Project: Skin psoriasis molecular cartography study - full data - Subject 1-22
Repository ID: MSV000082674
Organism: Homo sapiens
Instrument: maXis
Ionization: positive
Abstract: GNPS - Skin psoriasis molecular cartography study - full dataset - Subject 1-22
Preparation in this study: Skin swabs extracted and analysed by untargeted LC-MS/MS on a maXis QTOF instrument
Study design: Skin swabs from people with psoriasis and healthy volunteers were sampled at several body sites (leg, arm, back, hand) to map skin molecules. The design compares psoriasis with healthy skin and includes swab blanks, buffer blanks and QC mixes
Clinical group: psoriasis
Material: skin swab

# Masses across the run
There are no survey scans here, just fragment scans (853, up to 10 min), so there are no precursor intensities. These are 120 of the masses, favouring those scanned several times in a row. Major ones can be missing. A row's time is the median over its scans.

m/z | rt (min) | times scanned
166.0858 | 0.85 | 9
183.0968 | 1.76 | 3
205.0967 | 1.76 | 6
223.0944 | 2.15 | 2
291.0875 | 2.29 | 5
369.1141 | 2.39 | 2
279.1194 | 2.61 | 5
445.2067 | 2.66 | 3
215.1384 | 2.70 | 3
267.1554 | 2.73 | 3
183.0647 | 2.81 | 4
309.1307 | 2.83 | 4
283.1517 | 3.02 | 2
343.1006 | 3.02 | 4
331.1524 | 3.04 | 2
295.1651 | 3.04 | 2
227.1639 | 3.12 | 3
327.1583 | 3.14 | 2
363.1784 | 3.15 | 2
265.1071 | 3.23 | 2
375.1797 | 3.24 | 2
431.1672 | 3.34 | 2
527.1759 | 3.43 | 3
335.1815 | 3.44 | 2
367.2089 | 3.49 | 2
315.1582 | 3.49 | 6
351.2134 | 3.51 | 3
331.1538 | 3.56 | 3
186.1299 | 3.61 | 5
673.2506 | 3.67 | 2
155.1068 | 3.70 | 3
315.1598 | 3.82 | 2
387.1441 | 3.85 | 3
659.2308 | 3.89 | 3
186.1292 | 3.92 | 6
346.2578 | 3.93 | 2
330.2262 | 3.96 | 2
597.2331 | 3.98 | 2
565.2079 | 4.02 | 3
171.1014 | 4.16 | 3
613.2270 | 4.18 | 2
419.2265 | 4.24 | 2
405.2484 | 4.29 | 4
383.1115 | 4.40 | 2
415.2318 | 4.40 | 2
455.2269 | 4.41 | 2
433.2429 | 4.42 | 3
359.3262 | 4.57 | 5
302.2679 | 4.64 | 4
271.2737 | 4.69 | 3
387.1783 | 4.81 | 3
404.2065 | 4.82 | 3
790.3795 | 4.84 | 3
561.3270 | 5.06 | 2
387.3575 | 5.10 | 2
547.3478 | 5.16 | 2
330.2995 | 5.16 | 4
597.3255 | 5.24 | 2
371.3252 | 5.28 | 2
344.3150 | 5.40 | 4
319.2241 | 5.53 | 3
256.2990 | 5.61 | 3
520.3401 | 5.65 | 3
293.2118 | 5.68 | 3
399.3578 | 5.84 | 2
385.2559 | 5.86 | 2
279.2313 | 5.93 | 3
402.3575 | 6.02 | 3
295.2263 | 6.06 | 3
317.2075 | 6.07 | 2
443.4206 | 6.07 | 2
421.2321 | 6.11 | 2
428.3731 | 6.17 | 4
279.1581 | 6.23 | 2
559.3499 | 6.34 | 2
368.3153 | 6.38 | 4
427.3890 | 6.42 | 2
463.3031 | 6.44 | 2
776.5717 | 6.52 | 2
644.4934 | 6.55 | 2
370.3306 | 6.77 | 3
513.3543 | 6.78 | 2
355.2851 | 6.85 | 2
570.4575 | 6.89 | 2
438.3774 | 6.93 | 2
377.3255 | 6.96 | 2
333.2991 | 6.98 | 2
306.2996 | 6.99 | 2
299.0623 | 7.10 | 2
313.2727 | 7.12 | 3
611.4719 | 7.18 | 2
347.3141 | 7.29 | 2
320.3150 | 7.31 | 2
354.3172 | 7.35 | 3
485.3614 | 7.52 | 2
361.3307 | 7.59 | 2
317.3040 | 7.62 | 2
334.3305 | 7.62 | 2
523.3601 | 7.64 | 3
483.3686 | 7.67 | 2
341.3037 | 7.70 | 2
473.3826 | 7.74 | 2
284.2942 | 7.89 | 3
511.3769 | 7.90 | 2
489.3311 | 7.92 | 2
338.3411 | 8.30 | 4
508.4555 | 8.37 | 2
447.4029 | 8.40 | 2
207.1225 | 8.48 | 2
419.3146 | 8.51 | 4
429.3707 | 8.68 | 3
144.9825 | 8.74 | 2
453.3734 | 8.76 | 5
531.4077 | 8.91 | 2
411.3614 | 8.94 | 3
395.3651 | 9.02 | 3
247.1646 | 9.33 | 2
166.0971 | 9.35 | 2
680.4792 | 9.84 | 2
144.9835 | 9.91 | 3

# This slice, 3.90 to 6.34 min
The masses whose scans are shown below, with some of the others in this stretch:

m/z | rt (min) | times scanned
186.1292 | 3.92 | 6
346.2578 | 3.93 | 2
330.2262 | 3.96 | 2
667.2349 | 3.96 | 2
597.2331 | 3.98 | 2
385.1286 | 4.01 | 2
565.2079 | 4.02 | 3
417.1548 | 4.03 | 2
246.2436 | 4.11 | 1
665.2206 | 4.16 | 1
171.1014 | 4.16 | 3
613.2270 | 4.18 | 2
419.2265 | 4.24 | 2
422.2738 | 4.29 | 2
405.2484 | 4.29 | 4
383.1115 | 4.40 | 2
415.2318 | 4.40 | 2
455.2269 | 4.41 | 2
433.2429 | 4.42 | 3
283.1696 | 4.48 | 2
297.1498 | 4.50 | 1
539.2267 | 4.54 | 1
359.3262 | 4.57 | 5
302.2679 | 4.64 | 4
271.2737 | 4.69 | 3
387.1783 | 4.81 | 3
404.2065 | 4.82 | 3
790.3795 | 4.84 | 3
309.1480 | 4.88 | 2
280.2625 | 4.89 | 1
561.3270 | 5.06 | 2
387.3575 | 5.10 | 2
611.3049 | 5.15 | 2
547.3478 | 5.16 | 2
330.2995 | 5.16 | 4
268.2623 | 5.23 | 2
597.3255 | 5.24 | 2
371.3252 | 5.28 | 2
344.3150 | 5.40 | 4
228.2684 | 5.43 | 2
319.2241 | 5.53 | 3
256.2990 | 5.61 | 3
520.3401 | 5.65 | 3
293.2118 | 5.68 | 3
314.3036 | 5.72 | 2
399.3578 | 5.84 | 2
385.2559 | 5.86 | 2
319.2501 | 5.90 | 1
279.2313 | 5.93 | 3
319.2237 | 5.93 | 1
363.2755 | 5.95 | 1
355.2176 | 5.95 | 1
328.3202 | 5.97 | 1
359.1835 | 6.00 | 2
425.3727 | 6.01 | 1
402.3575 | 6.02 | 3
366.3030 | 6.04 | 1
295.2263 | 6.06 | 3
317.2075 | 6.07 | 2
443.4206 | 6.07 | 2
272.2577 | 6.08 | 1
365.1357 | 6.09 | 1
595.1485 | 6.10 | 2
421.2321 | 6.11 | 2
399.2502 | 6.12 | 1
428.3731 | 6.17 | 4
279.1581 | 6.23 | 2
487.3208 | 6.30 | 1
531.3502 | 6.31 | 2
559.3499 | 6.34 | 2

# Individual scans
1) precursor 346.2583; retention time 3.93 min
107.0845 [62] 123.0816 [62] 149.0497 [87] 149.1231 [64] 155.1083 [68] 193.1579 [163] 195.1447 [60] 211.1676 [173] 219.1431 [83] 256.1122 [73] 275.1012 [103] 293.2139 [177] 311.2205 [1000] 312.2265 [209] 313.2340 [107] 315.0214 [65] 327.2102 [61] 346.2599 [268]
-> Ion formula probably C18H36NO5+.
Fragment ions:
346.2599: precursor
311.2205: C18H31O4+ (loss of H2O + NH3)
211.1676: C13H23O2+ (loss of C5H13NO3)
107.0845: C8H11+

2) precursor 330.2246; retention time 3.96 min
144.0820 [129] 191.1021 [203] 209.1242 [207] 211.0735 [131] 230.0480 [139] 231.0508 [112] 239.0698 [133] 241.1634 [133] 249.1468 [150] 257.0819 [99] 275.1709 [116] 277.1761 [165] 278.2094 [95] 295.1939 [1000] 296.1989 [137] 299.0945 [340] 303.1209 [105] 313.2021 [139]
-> The ion is C17H32NO5+. This scan alone may not settle the call. Some main peaks are unassigned, so the spectrum may be mixed.

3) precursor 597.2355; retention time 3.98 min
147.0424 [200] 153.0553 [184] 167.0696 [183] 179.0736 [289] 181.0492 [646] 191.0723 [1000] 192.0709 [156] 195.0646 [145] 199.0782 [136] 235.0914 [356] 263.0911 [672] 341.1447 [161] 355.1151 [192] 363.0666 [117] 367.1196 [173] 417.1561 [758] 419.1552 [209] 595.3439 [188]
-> The ion is C32H37O11+. This scan alone may not settle the call.
Fragment ions:
419.1552: C18H27O11+ (loss of C14H10)
417.1561: C22H25O8+ (loss of C10H12O3)
367.1196: C21H19O6+
355.1151: C20H19O6+
341.1447: C13H25O10+
263.0911: C14H15O5+
195.0646: C10H11O4+
181.0492: C9H9O4+
167.0696: C9H11O3+
153.0553: C8H9O3+

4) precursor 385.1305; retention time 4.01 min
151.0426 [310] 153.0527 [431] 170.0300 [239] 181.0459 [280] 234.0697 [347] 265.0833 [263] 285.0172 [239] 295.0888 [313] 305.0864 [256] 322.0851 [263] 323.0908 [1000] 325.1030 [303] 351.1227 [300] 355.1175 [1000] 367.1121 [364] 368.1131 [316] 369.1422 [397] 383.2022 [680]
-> Ion formula probably C21H21O7+. This scan alone may not settle the call. Some main peaks are unassigned, so the spectrum may be mixed.

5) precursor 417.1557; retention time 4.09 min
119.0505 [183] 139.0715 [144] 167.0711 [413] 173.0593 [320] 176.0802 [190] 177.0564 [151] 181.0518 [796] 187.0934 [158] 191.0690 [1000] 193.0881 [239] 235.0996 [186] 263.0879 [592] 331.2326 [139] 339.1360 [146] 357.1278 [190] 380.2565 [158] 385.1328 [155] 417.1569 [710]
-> Ion formula probably C22H25O8+. Possibly formed in the source. Some main peaks are unassigned, so the spectrum may be mixed.

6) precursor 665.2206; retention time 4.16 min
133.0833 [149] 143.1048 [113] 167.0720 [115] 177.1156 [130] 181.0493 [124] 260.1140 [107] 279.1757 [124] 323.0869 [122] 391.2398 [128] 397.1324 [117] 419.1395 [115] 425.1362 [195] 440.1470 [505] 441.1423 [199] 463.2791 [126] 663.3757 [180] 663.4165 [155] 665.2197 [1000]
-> C33H38NaO13+; most likely C33H38O13 as [M+Na]+. No structure assigned. Another ion of the same compound would help confirm this.
Fragment ions:
665.2197: precursor
425.1362: C25H22NaO5+
279.1757: C20H23O+
181.0493: C9H9O4+

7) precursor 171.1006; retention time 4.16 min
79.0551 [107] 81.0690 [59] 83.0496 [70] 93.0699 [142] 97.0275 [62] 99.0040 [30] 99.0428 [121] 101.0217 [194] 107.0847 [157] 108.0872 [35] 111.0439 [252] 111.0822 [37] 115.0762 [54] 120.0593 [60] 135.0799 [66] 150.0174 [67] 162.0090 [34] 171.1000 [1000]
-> Ion formula probably C9H15O3+.
Fragment ions:
171.1000: precursor
135.0799: C9H11O+ (loss of 2 H2O)
115.0762: C6H11O2+ (loss of C3H4O)
111.0439: C6H7O2+ (loss of C3H8O)
107.0847: C8H11+ (loss of CH2O2 + H2O)
99.0428: C5H7O2+ (loss of C4H8O)
97.0275: C5H5O2+ (loss of C4H10O)
93.0699: C7H9+ (loss of C2H6O3)
83.0496: C5H7O+ (loss of C4H8O2)
81.0690: C6H9+ (loss of C3H6O3)
79.0551: C6H7+ (loss of C3H8O3)
Ranked candidates for C9H14O3 [M+H]+:
5-(3-methylbutanoyl)oxolan-2-one, CC(C)CC(=O)C1CCC(=O)O1 (0.13)
5-[(1R)-1-hydroxybutyl]-3-methylideneoxolan-2-one, C=C1CC(C(O)CCC)OC1=O (0.07)
3-(1-Hydroxy-2-methylproyl)-4-methyl-2(5H)-furanone, CC1=C(C(O)C(C)C)C(=O)OC1 (0.05)
other (0.75)

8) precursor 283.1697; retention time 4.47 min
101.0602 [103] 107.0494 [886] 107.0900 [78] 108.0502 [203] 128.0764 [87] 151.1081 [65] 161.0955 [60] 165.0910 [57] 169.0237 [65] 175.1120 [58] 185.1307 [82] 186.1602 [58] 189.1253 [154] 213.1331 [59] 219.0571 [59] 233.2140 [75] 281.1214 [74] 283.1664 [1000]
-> Candidate ion formulas, none certain: C19H23O2+ 0.41. Low-mass fragments fit 101.0602 C5H9O2+.

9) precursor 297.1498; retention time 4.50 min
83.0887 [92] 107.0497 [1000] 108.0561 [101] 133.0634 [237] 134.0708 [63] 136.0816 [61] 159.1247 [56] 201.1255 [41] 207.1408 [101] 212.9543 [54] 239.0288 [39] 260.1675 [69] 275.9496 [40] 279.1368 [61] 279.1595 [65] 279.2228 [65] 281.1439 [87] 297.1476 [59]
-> C19H21O3+; most likely C19H20O3 as [M+H]+. No structure assigned. This scan alone may not settle the call.
Fragment ions:
297.1476: precursor
279.1368: C19H19O2+ (loss of H2O)
108.0561: C7H8O+•
107.0497: C7H7O+ (loss of C12H14O2)
Ranked candidates for C19H20O3 [M+H]+:
Platyphyllenone, O=C(C=CCCc1ccc(O)cc1)CCc1ccc(O)cc1 (0.13)
other (0.87)

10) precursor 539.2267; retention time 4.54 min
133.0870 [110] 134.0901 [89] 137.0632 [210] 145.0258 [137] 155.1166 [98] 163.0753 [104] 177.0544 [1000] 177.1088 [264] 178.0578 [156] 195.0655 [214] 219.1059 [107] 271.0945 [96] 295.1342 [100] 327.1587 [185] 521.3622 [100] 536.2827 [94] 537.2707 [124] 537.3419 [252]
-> Ion formula probably C30H35O9+.
Fragment ions:
327.1587: C20H23O4+
295.1342: C19H19O3+
271.0945: C16H15O4+
195.0655: C10H11O4+
177.0544: C10H9O3+
163.0753: C10H11O2+
133.0870: C6H13O3+

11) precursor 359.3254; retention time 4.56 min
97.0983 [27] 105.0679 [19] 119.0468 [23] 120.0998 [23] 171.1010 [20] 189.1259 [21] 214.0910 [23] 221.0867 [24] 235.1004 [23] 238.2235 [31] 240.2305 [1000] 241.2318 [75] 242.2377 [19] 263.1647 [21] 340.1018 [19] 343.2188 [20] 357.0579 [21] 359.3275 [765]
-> Tentatively CCCCCCCCCCCC(=O)NCCC[N+](C)(C)CC(O)CO or a related isomer (C20H43N2O3, [M]+). Likely class: Fatty Acyls. This scan alone may not settle the call.
Fragment ions:
359.3275: precursor
240.2305: C15H30NO+ (loss of C5H13NO2)

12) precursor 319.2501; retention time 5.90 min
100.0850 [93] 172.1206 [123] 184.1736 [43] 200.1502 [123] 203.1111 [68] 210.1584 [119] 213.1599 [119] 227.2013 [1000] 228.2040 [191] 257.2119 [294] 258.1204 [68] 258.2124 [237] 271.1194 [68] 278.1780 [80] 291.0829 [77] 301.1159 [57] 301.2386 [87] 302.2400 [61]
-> Ion formula probably C17H35O5+. This scan alone may not settle the call.
Fragment ions:
301.2386: C17H33O4+ (loss of H2O)
257.2119: C15H29O3+ (loss of C2H6O2)
227.2013: C14H27O2+ (loss of C3H8O3)
Ranked candidates for C17H34O5 [M+H]+:
[2-hydroxy-3-(2-hydroxyethoxy)propyl] dodecanoate, CCCCCCCCCCCC(=O)OCC(O)COCCO (0.17)
CCCCCCCCCC1OCC(C(C)OCC(O)CO)O1 (0.04)
other (0.79)

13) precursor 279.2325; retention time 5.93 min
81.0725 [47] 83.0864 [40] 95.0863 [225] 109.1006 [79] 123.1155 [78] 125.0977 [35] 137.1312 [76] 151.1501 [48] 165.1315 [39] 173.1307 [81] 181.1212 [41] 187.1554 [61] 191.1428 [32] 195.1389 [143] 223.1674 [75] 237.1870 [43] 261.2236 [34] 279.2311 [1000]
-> Tentatively the lipid FA 18:3 (C18H30O2, [M+H]+).
Fragment ions:
279.2311: precursor
223.1674: C14H23O2+ (loss of C4H8)
195.1389: C12H19O2+ (loss of C6H12)
191.1428: C13H19O+ (loss of C5H12O)
181.1212: C11H17O2+ (loss of C7H14)
137.1312: C10H17+ (loss of C8H14O2)
123.1155: C9H15+ (loss of C9H16O2)
109.1006: C8H13+ (loss of C10H18O2)
95.0863: C7H11+ (loss of C11H20O2)
83.0864: C6H11+ (loss of C12H20O2)

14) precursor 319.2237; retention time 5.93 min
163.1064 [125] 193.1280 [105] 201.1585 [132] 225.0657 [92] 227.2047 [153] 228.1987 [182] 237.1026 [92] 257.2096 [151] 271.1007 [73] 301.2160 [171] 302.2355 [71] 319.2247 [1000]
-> Ion formula probably C20H31O3+. This scan alone may not settle the call.

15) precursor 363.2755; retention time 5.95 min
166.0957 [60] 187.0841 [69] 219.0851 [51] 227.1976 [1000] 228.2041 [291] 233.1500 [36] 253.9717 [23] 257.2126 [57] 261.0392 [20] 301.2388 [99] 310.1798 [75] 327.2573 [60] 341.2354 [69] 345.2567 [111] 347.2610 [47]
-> Ion formula probably C19H39O6+. This scan alone may not settle the call. Some main peaks are unassigned, so the spectrum may be mixed.

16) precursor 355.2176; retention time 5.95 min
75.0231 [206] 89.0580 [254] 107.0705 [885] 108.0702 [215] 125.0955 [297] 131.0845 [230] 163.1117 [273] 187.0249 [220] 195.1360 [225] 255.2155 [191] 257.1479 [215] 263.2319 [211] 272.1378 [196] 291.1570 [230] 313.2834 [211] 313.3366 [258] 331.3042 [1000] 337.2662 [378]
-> Ion formula probably C16H35O6S+. This scan alone may not settle the call.

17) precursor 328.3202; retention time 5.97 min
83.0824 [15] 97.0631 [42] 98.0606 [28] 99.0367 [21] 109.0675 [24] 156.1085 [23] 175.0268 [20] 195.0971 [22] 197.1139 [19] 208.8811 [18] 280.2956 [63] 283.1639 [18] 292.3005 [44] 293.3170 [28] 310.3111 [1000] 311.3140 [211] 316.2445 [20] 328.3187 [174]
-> C20H42NO2+; most likely C20H41NO2 as [M+H]+. No structure assigned.
Fragment ions:
328.3187: precursor
310.3111: C20H40NO+ (loss of H2O)
292.3005: C20H38N+ (loss of 2 H2O)
Ranked candidates for C20H41NO2 [M+H]+:
N,N-Dimethylsphingosine, CCCCCCCCCCCCCC=CC(O)C(CO)N(C)C (0.11)
2-(methylamino)nonadec-4-ene-1,3-diol, CCCCCCCCCCCCCCC=CC(O)C(CO)NC (0.04)
other (0.85)

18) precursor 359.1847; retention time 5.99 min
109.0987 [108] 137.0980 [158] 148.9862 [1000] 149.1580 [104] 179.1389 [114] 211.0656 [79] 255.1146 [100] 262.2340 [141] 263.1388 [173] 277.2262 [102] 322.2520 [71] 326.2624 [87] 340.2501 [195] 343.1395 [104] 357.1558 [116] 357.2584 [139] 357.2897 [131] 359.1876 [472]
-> Ion formula probably C16H32NaO5S+. This scan alone may not settle the call. Some main peaks are unassigned, so the spectrum may be mixed.

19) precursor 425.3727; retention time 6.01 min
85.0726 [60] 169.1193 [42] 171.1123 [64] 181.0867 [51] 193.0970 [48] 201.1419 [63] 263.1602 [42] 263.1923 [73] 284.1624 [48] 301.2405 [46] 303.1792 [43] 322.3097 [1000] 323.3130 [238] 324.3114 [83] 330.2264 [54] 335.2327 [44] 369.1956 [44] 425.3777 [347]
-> Tentatively CCCCCCCCC=CCCCCCCCC(=O)NCCC[N+](C)(C)CC(=O)[O-] or a related isomer (C25H48N2O3, [M+H]+). This scan alone may not settle the call.
Fragment ions:
425.3777: precursor
322.3097: C21H40NO+ (loss of C4H9NO2)
181.0867: C10H13O3+
171.1123: C8H15N2O2+

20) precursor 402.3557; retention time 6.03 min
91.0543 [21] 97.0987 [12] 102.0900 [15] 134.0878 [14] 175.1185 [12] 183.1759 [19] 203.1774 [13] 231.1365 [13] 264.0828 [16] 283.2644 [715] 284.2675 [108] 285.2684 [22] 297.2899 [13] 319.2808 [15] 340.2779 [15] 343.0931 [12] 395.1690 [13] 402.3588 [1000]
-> Ion formula probably C23H48NO4+. This scan alone may not settle the call.
Fragment ions:
402.3588: precursor
283.2644: C18H35O2+ (loss of C5H13NO2)

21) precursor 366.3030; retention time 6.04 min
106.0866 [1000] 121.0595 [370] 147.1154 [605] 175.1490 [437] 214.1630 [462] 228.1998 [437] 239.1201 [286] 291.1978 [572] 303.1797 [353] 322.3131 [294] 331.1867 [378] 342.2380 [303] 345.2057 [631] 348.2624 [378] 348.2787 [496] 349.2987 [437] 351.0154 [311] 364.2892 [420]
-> Precursor loses CO2 to 322.3131. Low-mass fragments fit 106.0866 C4H12NO2+.

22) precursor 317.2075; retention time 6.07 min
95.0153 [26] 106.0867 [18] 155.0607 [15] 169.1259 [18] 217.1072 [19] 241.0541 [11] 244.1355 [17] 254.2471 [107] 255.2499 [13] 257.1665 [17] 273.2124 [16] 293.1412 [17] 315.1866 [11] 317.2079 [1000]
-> The ion is C18H30NaO3+. Another ion of the same compound would help confirm this.

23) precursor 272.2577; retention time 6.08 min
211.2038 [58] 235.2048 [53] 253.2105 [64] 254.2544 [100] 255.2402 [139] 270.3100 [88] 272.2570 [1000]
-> Ion formula probably C16H34NO2+.

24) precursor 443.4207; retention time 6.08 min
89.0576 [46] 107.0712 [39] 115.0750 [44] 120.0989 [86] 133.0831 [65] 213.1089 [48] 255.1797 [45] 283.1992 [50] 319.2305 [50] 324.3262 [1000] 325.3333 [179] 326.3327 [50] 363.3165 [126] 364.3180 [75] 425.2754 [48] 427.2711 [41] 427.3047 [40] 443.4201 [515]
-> Ion formula probably C26H55N2O3+.
Fragment ions:
443.4201: precursor
324.3262: C21H42NO+ (loss of C5H13NO2)
115.0750: C6H11O2+

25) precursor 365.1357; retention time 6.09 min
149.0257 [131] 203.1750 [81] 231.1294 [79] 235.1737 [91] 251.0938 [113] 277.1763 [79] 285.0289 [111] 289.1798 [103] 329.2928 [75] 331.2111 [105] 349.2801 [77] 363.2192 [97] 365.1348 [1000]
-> Ion formula probably C20H22NaO5+. This scan alone may not settle the call.

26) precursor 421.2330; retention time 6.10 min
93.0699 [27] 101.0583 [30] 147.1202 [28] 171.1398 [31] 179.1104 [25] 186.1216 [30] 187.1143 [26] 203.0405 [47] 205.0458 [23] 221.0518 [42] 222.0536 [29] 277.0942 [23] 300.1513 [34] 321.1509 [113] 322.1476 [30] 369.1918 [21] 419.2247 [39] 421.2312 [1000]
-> The ion is C18H39NaO7P+. This scan alone may not settle the call.

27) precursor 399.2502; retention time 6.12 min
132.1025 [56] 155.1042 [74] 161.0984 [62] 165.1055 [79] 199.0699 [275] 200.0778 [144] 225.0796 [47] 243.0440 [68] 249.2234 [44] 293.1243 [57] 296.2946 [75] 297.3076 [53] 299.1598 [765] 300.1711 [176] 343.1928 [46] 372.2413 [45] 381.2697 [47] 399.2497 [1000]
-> Tentatively Tri(butoxyethyl)phosphate, CCCCOCCOP(=O)(OCCOCCCC)OCCOCCCC or a related isomer (C18H39O7P, [M+H]+). Likely class: Organic phosphoric acids and derivatives.
Fragment ions:
399.2497: precursor
299.1598: C12H28O6P+ (loss of C6H12O)
Ranked candidates for C18H39O7P [M+H]+:
Tri(butoxyethyl)phosphate, CCCCOCCOP(=O)(OCCOCCCC)OCCOCCCC (0.66)
tris[1-(2-methylpropoxy)ethyl] phosphate, CC(C)COC(C)OP(=O)(OC(C)OCC(C)C)OC(C)OCC(C)C (0.07)
other (0.27)

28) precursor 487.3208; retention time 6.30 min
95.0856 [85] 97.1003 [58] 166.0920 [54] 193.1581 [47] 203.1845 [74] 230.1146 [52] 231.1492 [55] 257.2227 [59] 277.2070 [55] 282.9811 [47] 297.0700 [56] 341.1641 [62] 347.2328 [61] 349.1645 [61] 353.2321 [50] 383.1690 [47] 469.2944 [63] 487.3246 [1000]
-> Low-mass fragments fit 97.1003 C7H13+, 95.0856 C7H11+.

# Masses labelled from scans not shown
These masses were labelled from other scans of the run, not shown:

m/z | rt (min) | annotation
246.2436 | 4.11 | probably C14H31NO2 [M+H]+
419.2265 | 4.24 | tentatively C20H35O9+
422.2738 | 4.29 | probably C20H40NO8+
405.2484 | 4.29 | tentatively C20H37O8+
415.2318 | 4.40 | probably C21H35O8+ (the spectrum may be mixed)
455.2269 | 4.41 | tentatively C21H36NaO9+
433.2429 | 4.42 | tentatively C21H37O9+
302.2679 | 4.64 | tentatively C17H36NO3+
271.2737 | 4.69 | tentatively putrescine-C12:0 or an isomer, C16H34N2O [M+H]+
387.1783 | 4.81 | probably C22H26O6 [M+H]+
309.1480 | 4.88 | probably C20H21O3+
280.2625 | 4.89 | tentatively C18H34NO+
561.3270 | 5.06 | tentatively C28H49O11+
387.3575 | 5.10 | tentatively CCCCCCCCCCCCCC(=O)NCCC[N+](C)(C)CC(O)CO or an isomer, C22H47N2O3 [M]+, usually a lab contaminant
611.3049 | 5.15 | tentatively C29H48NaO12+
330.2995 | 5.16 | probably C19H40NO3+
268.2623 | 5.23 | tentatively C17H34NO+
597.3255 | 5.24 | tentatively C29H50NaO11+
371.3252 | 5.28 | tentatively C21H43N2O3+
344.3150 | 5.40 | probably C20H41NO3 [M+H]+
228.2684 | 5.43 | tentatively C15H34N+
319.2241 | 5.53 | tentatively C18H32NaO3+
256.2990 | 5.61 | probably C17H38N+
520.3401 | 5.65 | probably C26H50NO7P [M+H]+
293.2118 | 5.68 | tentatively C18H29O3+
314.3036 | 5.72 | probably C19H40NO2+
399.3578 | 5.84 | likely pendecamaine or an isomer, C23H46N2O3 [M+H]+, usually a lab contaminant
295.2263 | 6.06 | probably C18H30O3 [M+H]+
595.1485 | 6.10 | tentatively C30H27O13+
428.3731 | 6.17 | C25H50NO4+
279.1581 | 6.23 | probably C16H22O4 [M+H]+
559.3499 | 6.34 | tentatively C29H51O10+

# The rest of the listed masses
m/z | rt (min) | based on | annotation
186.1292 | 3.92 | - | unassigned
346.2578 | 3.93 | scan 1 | tentatively C18H36NO5+
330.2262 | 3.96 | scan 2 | probably C17H32NO5+ (the spectrum may be mixed)
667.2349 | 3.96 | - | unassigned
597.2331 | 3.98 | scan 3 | probably C32H37O11+
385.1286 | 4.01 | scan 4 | tentatively C21H21O7+ (the spectrum may be mixed)
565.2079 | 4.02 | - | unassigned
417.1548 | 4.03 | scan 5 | tentatively C22H25O8+ (the spectrum may be mixed)
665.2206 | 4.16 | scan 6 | probably C33H38O13 [M+Na]+
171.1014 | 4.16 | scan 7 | tentatively C9H15O3+
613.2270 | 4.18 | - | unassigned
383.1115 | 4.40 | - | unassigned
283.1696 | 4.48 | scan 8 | unassigned
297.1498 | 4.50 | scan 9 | probably C19H20O3 [M+H]+
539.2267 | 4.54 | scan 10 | tentatively C30H35O9+
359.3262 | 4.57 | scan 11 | tentatively CCCCCCCCCCCC(=O)NCCC[N+](C)(C)CC(O)CO or an isomer, C20H43N2O3 [M]+, usually a lab contaminant
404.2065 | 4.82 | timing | probably [M+NH4]+ of the molecule that gives 387.1783 (C22H26O6)
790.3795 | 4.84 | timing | probably [2M+NH4]+ of the molecule that gives 387.1783 (C22H26O6)
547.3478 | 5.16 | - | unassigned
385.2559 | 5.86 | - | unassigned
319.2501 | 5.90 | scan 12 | tentatively C17H35O5+
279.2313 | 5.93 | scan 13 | tentatively FA 18:3, C18H30O2 [M+H]+
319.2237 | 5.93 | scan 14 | tentatively C20H31O3+
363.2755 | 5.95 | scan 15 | tentatively C19H39O6+ (the spectrum may be mixed)
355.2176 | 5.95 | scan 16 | tentatively C16H35O6S+
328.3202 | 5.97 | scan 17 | probably C20H41NO2 [M+H]+
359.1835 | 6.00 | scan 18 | tentatively C16H32NaO5S+ (the spectrum may be mixed)
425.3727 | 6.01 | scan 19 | tentatively CCCCCCCCC=CCCCCCCCC(=O)NCCC[N+](C)(C)CC(=O)[O-] or an isomer, C25H48N2O3 [M+H]+, usually a lab contaminant
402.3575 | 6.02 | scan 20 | tentatively C23H48NO4+
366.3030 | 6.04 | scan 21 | unassigned
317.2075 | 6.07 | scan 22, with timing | probably [M+Na]+ of the molecule that gives 295.2263 (C18H30O3)
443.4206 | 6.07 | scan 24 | tentatively C26H55N2O3+
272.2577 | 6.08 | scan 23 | tentatively C16H34NO2+
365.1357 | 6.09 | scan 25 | tentatively C20H22NaO5+
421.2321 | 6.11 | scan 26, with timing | probably [M+Na]+ of the molecule that gives 399.2502 (tentatively Tri(butoxyethyl)phosphate or an isomer), usually a lab contaminant
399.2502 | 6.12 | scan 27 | tentatively Tri(butoxyethyl)phosphate or an isomer, C18H39O7P [M+H]+, usually a lab contaminant
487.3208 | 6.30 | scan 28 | unassigned
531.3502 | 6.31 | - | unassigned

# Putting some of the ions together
- At 4.81 min, 3 masses probably come from one molecule, C22H26O6: 387.1783 [M+H]+, 404.2065 [M+NH4]+ and 790.3795 [2M+NH4]+.
- At 6.06 min, 2 masses probably come from one molecule, C18H30O3: 295.2263 [M+H]+ and 317.2075 [M+Na]+.
- At 6.12 min, 2 masses probably come from one molecule, tentatively Tri(butoxyethyl)phosphate or an isomer (C18H39O7P), usually a lab contaminant: 399.2502 [M+H]+ and 421.2321 [M+Na]+.